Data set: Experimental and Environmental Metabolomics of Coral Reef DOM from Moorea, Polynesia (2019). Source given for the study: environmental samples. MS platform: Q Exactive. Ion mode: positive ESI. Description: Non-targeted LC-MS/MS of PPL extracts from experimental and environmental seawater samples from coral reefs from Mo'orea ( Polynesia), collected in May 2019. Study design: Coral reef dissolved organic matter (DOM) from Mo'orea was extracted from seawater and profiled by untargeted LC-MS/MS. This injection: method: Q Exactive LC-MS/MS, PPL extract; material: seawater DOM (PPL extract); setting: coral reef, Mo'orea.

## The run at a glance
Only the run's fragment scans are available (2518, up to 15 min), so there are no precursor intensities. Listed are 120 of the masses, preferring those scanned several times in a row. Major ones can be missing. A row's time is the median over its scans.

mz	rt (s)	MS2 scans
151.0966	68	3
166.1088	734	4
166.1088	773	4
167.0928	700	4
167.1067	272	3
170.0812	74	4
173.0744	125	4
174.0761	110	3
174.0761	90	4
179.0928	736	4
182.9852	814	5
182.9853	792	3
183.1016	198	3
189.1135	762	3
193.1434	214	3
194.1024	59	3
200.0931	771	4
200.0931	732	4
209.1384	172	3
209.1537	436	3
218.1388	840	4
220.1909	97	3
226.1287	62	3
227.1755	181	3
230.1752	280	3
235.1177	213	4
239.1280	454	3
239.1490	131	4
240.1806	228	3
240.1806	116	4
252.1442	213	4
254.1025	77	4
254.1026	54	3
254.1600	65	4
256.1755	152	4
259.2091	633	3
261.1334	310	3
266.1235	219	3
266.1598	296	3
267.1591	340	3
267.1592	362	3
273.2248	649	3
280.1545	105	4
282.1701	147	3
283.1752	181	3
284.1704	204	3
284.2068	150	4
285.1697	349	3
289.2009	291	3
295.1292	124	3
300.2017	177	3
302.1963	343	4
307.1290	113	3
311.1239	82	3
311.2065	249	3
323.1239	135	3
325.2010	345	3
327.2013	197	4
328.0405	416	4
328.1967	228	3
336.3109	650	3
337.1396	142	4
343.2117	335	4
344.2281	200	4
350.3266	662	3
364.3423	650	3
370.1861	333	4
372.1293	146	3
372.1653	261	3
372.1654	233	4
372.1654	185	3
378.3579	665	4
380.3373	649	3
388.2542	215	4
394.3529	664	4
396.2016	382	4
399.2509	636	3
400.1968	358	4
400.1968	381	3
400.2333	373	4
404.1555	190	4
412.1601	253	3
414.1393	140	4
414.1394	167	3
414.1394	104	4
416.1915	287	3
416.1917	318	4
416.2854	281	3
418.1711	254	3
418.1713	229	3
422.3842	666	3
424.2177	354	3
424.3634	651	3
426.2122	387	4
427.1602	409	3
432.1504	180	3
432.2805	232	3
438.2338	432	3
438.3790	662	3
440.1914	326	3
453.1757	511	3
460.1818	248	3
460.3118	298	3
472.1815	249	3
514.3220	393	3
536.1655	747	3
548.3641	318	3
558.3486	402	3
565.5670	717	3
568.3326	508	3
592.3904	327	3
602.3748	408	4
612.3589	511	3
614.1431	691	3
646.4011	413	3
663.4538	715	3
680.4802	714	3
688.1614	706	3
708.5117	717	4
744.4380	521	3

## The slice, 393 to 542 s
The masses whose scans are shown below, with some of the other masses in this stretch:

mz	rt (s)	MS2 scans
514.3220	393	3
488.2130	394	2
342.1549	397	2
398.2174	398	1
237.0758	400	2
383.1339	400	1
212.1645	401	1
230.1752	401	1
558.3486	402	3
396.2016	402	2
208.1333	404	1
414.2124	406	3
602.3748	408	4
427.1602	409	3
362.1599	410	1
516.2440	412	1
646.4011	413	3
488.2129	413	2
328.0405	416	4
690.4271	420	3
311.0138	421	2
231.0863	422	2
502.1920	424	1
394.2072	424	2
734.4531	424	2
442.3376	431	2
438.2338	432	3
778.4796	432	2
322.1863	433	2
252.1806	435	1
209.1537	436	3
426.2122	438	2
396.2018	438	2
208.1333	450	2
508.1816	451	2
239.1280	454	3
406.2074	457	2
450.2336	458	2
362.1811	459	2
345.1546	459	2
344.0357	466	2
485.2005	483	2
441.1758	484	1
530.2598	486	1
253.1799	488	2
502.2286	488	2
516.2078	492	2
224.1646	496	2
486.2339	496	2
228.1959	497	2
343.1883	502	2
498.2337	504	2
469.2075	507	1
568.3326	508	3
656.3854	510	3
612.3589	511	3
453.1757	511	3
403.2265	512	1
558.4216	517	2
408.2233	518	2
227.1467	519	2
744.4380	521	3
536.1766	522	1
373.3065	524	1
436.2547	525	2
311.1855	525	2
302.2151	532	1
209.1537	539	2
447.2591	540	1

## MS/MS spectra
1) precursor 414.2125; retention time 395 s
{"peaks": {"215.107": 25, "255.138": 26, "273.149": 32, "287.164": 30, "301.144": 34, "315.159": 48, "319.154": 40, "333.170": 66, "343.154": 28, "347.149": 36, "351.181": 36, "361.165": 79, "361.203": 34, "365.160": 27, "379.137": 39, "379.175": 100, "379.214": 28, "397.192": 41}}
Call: Likely formula C20H28O8 ([M+NH4]+, ion C20H32NO8+).
Assigned peaks:
- 215.107 C14H15O2+
- 255.138 C17H19O2+
- 273.149 C17H21O3+
- 287.164 C18H23O3+
- 301.144 C18H21O4+
- 315.159 C19H23O4+
- 319.154 C18H23O5+
- 333.170 C19H25O5+
- 343.154 C20H23O5+
- 347.149 C19H23O6+
- 351.181 C19H27O6+ loss of CH5NO2
- 361.165 C20H25O6+ loss of 2 H2O + NH3
- 365.160 C19H25O7+
- 379.175 C20H27O7+ loss of H2O + NH3

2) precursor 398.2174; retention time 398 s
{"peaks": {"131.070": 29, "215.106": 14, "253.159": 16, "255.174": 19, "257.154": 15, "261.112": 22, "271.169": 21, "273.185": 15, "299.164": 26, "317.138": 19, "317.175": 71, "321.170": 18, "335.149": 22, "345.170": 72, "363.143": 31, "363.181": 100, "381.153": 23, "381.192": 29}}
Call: Likely formula C20H28O7 ([M+NH4]+, ion C20H32NO7+).
Assigned peaks:
- 131.070 C6H11O3+
- 215.106 C14H15O2+
- 253.159 C18H21O+
- 255.174 C18H23O+
- 257.154 C17H21O2+
- 271.169 C18H23O2+
- 273.185 C18H25O2+ loss of C2H7NO5
- 299.164 C19H23O3+
- 317.138 C18H21O5+
- 317.175 C19H25O4+
- 321.170 C18H25O5+ loss of C2H7NO2
- 335.149 C18H23O6+
- 345.170 C20H25O5+ loss of 2 H2O + NH3
- 363.181 C20H27O6+ loss of H2O + NH3
- 381.192 C20H29O7+ loss of NH3

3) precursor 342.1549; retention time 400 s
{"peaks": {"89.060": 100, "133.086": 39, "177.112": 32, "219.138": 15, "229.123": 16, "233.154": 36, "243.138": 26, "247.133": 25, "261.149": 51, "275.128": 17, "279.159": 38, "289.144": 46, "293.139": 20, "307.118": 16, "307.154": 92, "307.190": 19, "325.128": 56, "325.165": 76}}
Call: Likely formula C16H20O7 ([M+NH4]+, ion C16H24NO7+).
Assigned peaks:
- 89.060 C4H9O2+
- 133.086 C6H13O3+
- 177.112 C8H17O4+ loss of C8H7NO3
- 219.138 C14H19O2+ loss of C2H5NO5
- 229.123 C15H17O2+
- 233.154 C15H21O2+ loss of CH3NO5
- 247.133 C15H19O3+ loss of CH5NO4
- 307.118 C16H19O6+ loss of H2O + NH3
- 325.128 C16H21O7+ loss of NH3

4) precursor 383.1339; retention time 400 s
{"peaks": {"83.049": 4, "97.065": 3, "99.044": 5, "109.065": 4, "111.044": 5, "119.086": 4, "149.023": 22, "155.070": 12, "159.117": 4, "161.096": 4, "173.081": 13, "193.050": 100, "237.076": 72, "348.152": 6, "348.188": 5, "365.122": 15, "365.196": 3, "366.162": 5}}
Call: The ion is C18H23O9+. Possibly formed in the source.
Assigned peaks:
- 83.049 C5H7O+
- 99.044 C5H7O2+
- 111.044 C6H7O2+
- 149.023 C8H5O3+
- 155.070 C8H11O3+
- 173.081 C8H13O4+
- 193.050 C10H9O4+ loss of C8H14O5
- 237.076 C12H13O5+ loss of C6H10O4
- 365.122 C18H21O8+ loss of H2O

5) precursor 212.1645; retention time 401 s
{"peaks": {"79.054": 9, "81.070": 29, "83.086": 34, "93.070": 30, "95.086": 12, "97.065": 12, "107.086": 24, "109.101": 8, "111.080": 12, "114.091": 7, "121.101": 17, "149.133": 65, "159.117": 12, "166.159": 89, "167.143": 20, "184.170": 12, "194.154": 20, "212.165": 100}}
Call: The ion is C12H22NO2+.
Assigned peaks:
- 79.054 C6H7+ loss of C6H15NO2
- 81.070 C6H9+ loss of C6H13NO2
- 83.086 C6H11+ loss of C6H11NO2
- 93.070 C7H9+ loss of C5H13NO2
- 95.086 C7H11+ loss of C5H11NO2
- 97.065 C6H9O+ loss of C6H13NO
- 107.086 C8H11+ loss of C4H11NO2
- 109.101 C8H13+ loss of C4H9NO2
- 111.080 C7H11O+ loss of C5H11NO
- 114.091 C6H12NO+ loss of C6H10O
- 121.101 C9H13+ loss of C3H9NO2
- 149.133 C11H17+ loss of CH5NO2
- 159.117 C12H15+ loss of 2 H2O + NH3
- 166.159 C11H20N+ loss of CH2O2
- 167.143 C11H19O+ loss of CH3NO
- 184.170 C11H22NO+ loss of CO
- 194.154 C12H20NO+ loss of H2O
- 212.165 C12H22NO2+ precursor

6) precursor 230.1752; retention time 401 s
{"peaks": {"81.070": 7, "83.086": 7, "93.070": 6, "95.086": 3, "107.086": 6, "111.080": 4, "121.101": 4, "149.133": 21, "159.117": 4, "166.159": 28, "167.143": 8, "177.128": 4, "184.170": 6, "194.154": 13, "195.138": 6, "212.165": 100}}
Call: Likely formula C12H23NO3 ([M+H]+, ion C12H24NO3+).
Assigned peaks:
- 81.070 C6H9+ loss of C6H15NO3
- 83.086 C6H11+ loss of C6H13NO3
- 93.070 C7H9+
- 107.086 C8H11+
- 149.133 C11H17+
- 159.117 C12H15+
- 166.159 C11H20N+ loss of CH2O2 + H2O
- 167.143 C11H19O+ loss of CH5NO2
- 177.128 C12H17O+ loss of 2 H2O + NH3
- 184.170 C11H22NO+ loss of CH2O2
- 194.154 C12H20NO+ loss of 2 H2O
- 195.138 C12H19O2+ loss of H2O + NH3
- 212.165 C12H22NO2+ loss of H2O
Candidates for C12H23NO3 [M+H]+, with the chance of each:
- 12-amino-12-oxododecanoic acid, NC(=O)CCCCCCCCCCC(=O)O (in silico) (21%)
- other (79%)

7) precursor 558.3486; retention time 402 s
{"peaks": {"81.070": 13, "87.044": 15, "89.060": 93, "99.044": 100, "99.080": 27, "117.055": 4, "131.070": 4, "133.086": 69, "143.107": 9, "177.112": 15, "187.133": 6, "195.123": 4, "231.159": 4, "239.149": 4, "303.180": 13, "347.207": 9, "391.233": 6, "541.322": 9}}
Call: Likely formula C25H48O12 ([M+NH4]+, ion C25H52NO12+).
Assigned peaks:
- 81.070 C6H9+
- 87.044 C4H7O2+
- 89.060 C4H9O2+
- 99.044 C5H7O2+
- 99.080 C6H11O+
- 117.055 C5H9O3+
- 131.070 C6H11O3+
- 133.086 C6H13O3+
- 143.107 C8H15O2+
- 177.112 C8H17O4+
- 187.133 C10H19O3+
- 231.159 C12H23O4+
- 303.180 C15H27O6+
- 541.322 C25H49O12+ loss of NH3

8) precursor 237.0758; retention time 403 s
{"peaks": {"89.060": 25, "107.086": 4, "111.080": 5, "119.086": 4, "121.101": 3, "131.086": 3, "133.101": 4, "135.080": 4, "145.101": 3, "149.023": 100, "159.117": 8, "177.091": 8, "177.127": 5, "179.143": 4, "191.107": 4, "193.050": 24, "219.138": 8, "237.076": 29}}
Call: The ion is C12H13O5+.
Assigned peaks:
- 89.060 C4H9O2+ loss of C8H4O3
- 107.086 C8H11+ loss of C4H2O5
- 149.023 C8H5O3+ loss of C4H8O2
- 193.050 C10H9O4+ loss of C2H4O
- 237.076 C12H13O5+ precursor

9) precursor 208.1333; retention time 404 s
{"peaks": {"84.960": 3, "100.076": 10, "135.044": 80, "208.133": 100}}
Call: The ion is C12H18NO2+. Likely class: Benzene and substituted derivatives.
Assigned peaks:
- 100.076 C5H10NO+ loss of C7H8O
- 135.044 C8H7O2+ loss of C4H11N
- 208.133 C12H18NO2+ precursor

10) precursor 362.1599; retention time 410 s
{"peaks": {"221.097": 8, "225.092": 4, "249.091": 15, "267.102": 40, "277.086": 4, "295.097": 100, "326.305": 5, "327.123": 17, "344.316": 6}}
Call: Likely formula C19H20O6 ([M+NH4]+, ion C19H24NO6+).
Assigned peaks:
- 221.097 C16H13O+
- 249.091 C17H13O2+
- 267.102 C17H15O3+
- 277.086 C18H13O3+
- 295.097 C18H15O4+
- 327.123 C19H19O5+ loss of H2O + NH3

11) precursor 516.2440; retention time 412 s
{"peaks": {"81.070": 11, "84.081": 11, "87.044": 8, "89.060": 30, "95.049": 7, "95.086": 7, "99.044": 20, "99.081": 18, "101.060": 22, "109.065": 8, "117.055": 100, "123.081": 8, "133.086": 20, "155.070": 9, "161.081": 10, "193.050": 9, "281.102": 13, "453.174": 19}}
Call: Ion formula probably C24H38NO11+.
Assigned peaks:
- 81.070 C6H9+
- 87.044 C4H7O2+
- 89.060 C4H9O2+
- 95.049 C6H7O+
- 95.086 C7H11+
- 99.044 C5H7O2+
- 99.081 C6H11O+
- 101.060 C5H9O2+
- 109.065 C7H9O+
- 117.055 C5H9O3+
- 123.081 C8H11O+
- 133.086 C6H13O3+
- 155.070 C8H11O3+
- 161.081 C7H13O4+
- 193.050 C10H9O4+
- 281.102 C14H17O6+

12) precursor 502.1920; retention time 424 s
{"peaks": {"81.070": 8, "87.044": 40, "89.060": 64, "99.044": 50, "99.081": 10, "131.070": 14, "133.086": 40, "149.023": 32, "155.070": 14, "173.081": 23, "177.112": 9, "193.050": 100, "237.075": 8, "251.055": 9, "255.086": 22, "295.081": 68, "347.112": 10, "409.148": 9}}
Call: Likely formula C22H28O12 ([M+NH4]+, ion C22H32NO12+).
Assigned peaks:
- 81.070 C6H9+
- 87.044 C4H7O2+
- 89.060 C4H9O2+
- 99.044 C5H7O2+
- 99.081 C6H11O+
- 131.070 C6H11O3+
- 133.086 C6H13O3+
- 149.023 C8H5O3+
- 155.070 C8H11O3+
- 173.081 C8H13O4+
- 177.112 C8H17O4+
- 193.050 C10H9O4+
- 237.075 C12H13O5+
- 251.055 C12H11O6+
- 255.086 C12H15O6+
- 295.081 C14H15O7+
- 409.148 C20H25O9+ loss of C2H7NO3

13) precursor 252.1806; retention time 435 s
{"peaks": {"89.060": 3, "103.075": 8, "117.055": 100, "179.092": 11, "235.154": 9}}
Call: The ion is C11H26NO5+. Likely class: Carboxylic acids and derivatives.
Assigned peaks:
- 103.075 C5H11O2+ loss of C6H15NO3
- 117.055 C5H9O3+
- 179.092 C7H15O5+ loss of C4H11N
- 235.154 C11H23O5+ loss of NH3

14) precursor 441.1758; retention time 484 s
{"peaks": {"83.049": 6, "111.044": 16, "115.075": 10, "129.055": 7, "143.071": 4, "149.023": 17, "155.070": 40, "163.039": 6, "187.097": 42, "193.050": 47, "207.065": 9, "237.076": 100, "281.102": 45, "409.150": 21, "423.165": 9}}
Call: Likely formula C21H28O10 ([M+H]+, ion C21H29O10+).
Assigned peaks:
- 83.049 C5H7O+
- 111.044 C6H7O2+
- 115.075 C6H11O2+
- 129.055 C6H9O3+
- 143.071 C7H11O3+
- 149.023 C8H5O3+
- 155.070 C8H11O3+
- 163.039 C9H7O3+
- 187.097 C9H15O4+
- 193.050 C10H9O4+
- 207.065 C11H11O4+
- 237.076 C12H13O5+
- 281.102 C14H17O6+ loss of C7H12O4
- 409.150 C20H25O9+ loss of CH4O
- 423.165 C21H27O9+ loss of H2O

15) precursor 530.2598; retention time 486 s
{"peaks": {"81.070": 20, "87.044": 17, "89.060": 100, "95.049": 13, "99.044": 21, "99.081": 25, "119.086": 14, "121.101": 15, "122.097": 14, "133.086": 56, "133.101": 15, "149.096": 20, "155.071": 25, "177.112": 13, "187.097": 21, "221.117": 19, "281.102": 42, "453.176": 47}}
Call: Likely formula C25H36O11 ([M+NH4]+, ion C25H40NO11+).
Assigned peaks:
- 81.070 C6H9+
- 87.044 C4H7O2+
- 89.060 C4H9O2+
- 95.049 C6H7O+
- 99.044 C5H7O2+
- 99.081 C6H11O+
- 119.086 C9H11+
- 121.101 C9H13+
- 133.086 C6H13O3+
- 133.101 C10H13+
- 149.096 C10H13O+
- 155.071 C8H11O3+
- 177.112 C8H17O4+
- 187.097 C9H15O4+
- 221.117 C13H17O3+
- 281.102 C14H17O6+
- 453.176 C22H29O10+

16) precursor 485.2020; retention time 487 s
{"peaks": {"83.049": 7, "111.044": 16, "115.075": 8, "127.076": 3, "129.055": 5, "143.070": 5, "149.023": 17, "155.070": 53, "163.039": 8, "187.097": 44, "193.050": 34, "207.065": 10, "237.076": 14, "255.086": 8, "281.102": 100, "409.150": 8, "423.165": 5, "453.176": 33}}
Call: Likely formula C23H32O11 ([M+H]+, ion C23H33O11+).
Assigned peaks:
- 83.049 C5H7O+
- 111.044 C6H7O2+
- 115.075 C6H11O2+
- 129.055 C6H9O3+
- 143.070 C7H11O3+
- 149.023 C8H5O3+
- 155.070 C8H11O3+
- 163.039 C9H7O3+
- 187.097 C9H15O4+
- 193.050 C10H9O4+
- 207.065 C11H11O4+
- 237.076 C12H13O5+
- 255.086 C12H15O6+
- 281.102 C14H17O6+
- 409.150 C20H25O9+ loss of C3H8O2
- 423.165 C21H27O9+ loss of C2H6O2
- 453.176 C22H29O10+ loss of CH4O

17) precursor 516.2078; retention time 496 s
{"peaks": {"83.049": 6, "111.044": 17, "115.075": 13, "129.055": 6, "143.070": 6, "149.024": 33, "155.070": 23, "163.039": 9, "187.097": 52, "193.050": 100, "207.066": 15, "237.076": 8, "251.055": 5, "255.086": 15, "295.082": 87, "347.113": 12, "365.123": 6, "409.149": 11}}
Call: Likely formula C23H30O12 ([M+NH4]+, ion C23H34NO12+).
Assigned peaks:
- 83.049 C5H7O+
- 111.044 C6H7O2+
- 115.075 C6H11O2+
- 129.055 C6H9O3+
- 143.070 C7H11O3+
- 149.024 C8H5O3+
- 155.070 C8H11O3+
- 163.039 C9H7O3+
- 187.097 C9H15O4+
- 193.050 C10H9O4+
- 207.066 C11H11O4+
- 237.076 C12H13O5+
- 251.055 C12H11O6+
- 255.086 C12H15O6+
- 295.082 C14H15O7+
- 365.123 C18H21O8+ loss of C5H13NO4
- 409.149 C20H25O9+ loss of C3H9NO3

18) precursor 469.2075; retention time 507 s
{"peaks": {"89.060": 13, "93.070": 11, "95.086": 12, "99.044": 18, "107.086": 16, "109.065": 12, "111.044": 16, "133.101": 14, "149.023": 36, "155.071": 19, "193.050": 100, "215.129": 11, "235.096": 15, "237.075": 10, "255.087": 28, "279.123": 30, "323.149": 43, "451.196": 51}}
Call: Ion formula probably C23H33O10+.
Assigned peaks:
- 89.060 C4H9O2+
- 93.070 C7H9+
- 95.086 C7H11+
- 99.044 C5H7O2+
- 107.086 C8H11+
- 109.065 C7H9O+
- 111.044 C6H7O2+
- 133.101 C10H13+
- 149.023 C8H5O3+
- 155.071 C8H11O3+
- 193.050 C10H9O4+
- 235.096 C13H15O4+
- 237.075 C12H13O5+
- 255.087 C12H15O6+
- 279.123 C15H19O5+ loss of C8H14O5
- 323.149 C17H23O6+ loss of C6H10O4
- 451.196 C23H31O9+ loss of H2O

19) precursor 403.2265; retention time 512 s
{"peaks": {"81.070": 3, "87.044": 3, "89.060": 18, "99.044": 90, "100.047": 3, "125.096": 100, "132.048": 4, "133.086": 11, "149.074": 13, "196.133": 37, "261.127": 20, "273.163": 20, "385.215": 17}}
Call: Likely formula C19H34N2O5S ([M+H]+, ion C19H35N2O5S+). Likely class: Fatty Acyls.
Assigned peaks:
- 99.044 C5H7O2+
- 125.096 C8H13O+
- 132.048 C5H10NOS+
- 149.074 C5H13N2OS+
- 196.133 C11H18NO2+
- 261.127 C11H21N2O3S+ loss of C8H14O2
- 273.163 C13H25N2O2S+ loss of C6H10O3
- 385.215 C19H33N2O4S+ loss of H2O

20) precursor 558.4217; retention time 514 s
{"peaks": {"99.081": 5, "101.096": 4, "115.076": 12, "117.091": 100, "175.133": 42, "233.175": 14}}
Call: Tentatively PPG (9), CC(O)COC(C)COC(C)COC(C)COC(C)COC(C)COC(C)COC(C)COC(C)CO (C27H56O10, [M+NH4]+). Likely class: Organooxygen compounds.
Assigned peaks:
- 99.081 C6H11O+
- 115.076 C6H11O2+
- 117.091 C6H13O2+
- 175.133 C9H19O3+
- 233.175 C12H25O4+
Candidates for C27H56O10 [M+NH4]+, with the chance of each:
- PPG (9), CC(O)COC(C)COC(C)COC(C)COC(C)COC(C)COC(C)COC(C)COC(C)CO (67%)
- other (33%)

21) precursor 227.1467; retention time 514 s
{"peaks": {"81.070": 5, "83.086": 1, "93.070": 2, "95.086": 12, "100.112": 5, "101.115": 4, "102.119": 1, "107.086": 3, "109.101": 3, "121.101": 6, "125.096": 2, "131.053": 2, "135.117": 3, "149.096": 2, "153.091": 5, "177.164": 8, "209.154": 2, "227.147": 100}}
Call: Likely formula C13H22OS ([M+H]+, ion C13H23OS+).
Assigned peaks:
- 81.070 C6H9+ loss of C7H14OS
- 83.086 C6H11+ loss of C7H12OS
- 93.070 C7H9+ loss of C6H14OS
- 95.086 C7H11+ loss of C6H12OS
- 107.086 C8H11+ loss of C5H12OS
- 109.101 C8H13+ loss of C5H10OS
- 121.101 C9H13+ loss of C4H10OS
- 125.096 C8H13O+ loss of C5H10S
- 131.053 C6H11OS+ loss of C7H12
- 135.117 C10H15+ loss of C3H8OS
- 149.096 C10H13O+
- 177.164 C13H21+ loss of H2OS
- 227.147 C13H23OS+ precursor

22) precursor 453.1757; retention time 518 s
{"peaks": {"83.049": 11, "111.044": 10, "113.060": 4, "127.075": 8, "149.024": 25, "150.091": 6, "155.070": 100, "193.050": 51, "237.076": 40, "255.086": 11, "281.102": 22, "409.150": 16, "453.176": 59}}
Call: Ion formula probably C22H29O10+. Likely class: Carboxylic acids and derivatives.
Assigned peaks:
- 83.049 C5H7O+
- 111.044 C6H7O2+
- 127.075 C7H11O2+
- 149.024 C8H5O3+
- 155.070 C8H11O3+
- 193.050 C10H9O4+
- 237.076 C12H13O5+
- 255.086 C12H15O6+ loss of C10H14O4
- 281.102 C14H17O6+ loss of C8H12O4
- 409.150 C20H25O9+ loss of C2H4O
- 453.176 C22H29O10+ precursor

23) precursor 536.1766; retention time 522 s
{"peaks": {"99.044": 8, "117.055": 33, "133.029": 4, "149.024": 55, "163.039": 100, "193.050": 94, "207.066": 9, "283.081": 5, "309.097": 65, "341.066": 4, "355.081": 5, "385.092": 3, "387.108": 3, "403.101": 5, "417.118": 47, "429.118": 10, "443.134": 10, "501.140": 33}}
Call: Likely formula C25H26O12 ([M+NH4]+, ion C25H30NO12+). Likely class: Carboxylic acids and derivatives.
Assigned peaks:
- 99.044 C5H7O2+
- 117.055 C5H9O3+
- 149.024 C8H5O3+
- 163.039 C9H7O3+
- 193.050 C10H9O4+
- 207.066 C11H11O4+
- 283.081 C13H15O7+
- 309.097 C15H17O7+
- 355.081 C19H15O7+ loss of C6H15NO5
- 417.118 C21H21O9+ loss of C4H9NO3
- 429.118 C22H21O9+ loss of C3H9NO3
- 443.134 C23H23O9+ loss of C2H7NO3
- 501.140 C25H25O11+ loss of H2O + NH3

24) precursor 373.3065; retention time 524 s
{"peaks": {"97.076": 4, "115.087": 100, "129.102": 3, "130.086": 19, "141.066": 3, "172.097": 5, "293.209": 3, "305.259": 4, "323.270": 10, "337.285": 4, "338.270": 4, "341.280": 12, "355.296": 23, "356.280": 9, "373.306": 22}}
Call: Likely formula C20H40N2O4 ([M+H]+, ion C20H41N2O4+).
Assigned peaks:
- 115.087 C5H11N2O+
- 130.086 C6H12NO2+
- 172.097 C8H14NO3+
- 323.270 C19H35N2O2+
- 338.270 C20H36NO3+ loss of H2O + NH3
- 341.280 C19H37N2O3+ loss of CH4O
- 355.296 C20H39N2O3+ loss of H2O
- 356.280 C20H38NO4+ loss of NH3
- 373.306 C20H41N2O4+ precursor
Candidates for C20H40N2O4 [M+H]+, with the chance of each:
- CCCCCCCCCCCCC(O)CC(=O)NC(CCCN)C(=O)O (in silico) (6%)
- other (94%)

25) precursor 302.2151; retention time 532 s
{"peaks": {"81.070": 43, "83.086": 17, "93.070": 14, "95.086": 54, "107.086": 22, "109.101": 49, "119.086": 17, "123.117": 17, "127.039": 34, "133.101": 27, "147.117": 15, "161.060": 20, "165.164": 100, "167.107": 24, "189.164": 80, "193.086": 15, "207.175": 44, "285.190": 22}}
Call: Ion formula probably C16H32NO2S+.
Assigned peaks:
- 81.070 C6H9+
- 83.086 C6H11+
- 93.070 C7H9+
- 95.086 C7H11+
- 107.086 C8H11+
- 109.101 C8H13+ loss of C8H19NO2S
- 119.086 C9H11+
- 123.117 C9H15+ loss of C7H17NO2S
- 133.101 C10H13+
- 147.117 C11H15+
- 165.164 C12H21+ loss of C4H11NO2S
- 167.107 C10H15O2+
- 189.164 C14H21+
- 207.175 C14H23O+

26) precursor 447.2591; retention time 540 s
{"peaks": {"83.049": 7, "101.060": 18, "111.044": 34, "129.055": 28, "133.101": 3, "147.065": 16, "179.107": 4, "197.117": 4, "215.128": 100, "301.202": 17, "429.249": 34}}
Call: Likely formula C22H38O9 ([M+H]+, ion C22H39O9+). Likely class: Carboxylic acids and derivatives.
Assigned peaks:
- 83.049 C5H7O+
- 101.060 C5H9O2+
- 111.044 C6H7O2+
- 129.055 C6H9O3+
- 147.065 C6H11O4+
- 179.107 C11H15O2+
- 197.117 C11H17O3+
- 215.128 C11H19O4+
- 301.202 C16H29O5+ loss of C6H10O4
- 429.249 C22H37O8+ loss of H2O

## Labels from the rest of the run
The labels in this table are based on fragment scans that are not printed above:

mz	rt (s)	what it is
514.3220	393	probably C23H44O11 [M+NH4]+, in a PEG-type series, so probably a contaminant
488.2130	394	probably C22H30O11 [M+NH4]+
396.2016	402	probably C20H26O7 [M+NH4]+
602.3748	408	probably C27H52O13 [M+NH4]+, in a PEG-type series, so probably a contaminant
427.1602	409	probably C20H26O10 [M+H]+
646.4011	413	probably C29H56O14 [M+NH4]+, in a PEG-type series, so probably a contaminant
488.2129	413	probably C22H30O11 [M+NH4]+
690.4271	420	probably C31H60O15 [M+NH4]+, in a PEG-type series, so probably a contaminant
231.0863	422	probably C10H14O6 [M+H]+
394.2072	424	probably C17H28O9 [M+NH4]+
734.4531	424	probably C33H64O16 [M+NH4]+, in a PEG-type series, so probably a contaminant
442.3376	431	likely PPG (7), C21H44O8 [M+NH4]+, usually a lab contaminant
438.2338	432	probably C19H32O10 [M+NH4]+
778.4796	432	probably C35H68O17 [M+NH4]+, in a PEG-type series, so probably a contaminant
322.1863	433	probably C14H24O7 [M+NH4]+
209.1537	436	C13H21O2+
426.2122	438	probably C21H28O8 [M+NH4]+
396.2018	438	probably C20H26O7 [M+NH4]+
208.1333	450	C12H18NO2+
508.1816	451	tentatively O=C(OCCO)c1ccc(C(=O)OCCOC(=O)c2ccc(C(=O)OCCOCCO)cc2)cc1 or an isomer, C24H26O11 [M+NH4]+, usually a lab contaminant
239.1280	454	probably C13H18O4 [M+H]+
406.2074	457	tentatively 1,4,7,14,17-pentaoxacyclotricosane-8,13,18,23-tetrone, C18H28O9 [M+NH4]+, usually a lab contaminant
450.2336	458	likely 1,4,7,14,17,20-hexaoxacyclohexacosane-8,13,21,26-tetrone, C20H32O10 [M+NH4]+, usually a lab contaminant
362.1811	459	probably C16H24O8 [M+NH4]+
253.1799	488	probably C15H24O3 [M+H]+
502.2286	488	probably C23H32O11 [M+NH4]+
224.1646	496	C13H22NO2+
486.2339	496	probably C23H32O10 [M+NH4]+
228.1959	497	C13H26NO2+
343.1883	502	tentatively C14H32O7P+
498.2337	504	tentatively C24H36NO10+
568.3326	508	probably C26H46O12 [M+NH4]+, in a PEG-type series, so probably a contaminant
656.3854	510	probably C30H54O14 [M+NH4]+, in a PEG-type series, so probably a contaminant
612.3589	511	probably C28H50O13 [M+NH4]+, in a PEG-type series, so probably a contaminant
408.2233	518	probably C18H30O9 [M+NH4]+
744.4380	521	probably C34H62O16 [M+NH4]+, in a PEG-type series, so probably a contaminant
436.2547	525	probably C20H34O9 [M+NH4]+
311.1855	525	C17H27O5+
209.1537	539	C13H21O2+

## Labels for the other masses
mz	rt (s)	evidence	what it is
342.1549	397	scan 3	probably C16H20O7 [M+NH4]+
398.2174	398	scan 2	probably C20H28O7 [M+NH4]+
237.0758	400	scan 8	C12H13O5+
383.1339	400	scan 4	C18H23O9+
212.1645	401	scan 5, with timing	probably [M+H-H2O]+ of the molecule that gives 230.1752 (C12H23NO3)
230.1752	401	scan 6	probably C12H23NO3 [M+H]+
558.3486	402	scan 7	probably C25H48O12 [M+NH4]+, in a PEG-type series, so probably a contaminant
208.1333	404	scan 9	C12H18NO2+
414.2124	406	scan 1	probably C20H28O8 [M+NH4]+
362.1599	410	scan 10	probably C19H20O6 [M+NH4]+
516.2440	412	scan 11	tentatively C24H38NO11+
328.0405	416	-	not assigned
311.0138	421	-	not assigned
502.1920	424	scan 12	probably C22H28O12 [M+NH4]+
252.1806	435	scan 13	C11H26NO5+
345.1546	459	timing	probably [M+H]+ of the molecule that gives 362.1811 (C16H24O8)
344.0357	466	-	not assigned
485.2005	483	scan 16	probably C23H32O11 [M+H]+
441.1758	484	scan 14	probably C21H28O10 [M+H]+
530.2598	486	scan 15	probably C25H36O11 [M+NH4]+
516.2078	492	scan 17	probably C23H30O12 [M+NH4]+
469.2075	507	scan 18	tentatively C23H33O10+
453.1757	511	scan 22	tentatively C22H29O10+
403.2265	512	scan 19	probably C19H34N2O5S [M+H]+
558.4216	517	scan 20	tentatively PPG (9), C27H56O10 [M+NH4]+, usually a lab contaminant
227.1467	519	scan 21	probably C13H22OS [M+H]+
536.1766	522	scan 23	probably C25H26O12 [M+NH4]+
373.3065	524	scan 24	probably C20H40N2O4 [M+H]+
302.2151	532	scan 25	tentatively C16H32NO2S+
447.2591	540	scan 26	probably C22H38O9 [M+H]+

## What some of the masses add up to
- At 401 s, 2 masses probably come from one molecule, C12H23NO3: 230.1752 [M+H]+ and 212.1645 [M+H-H2O]+.
- At 459 s, 2 masses probably come from one molecule, C16H24O8: 362.1811 [M+NH4]+ and 345.1546 [M+H]+.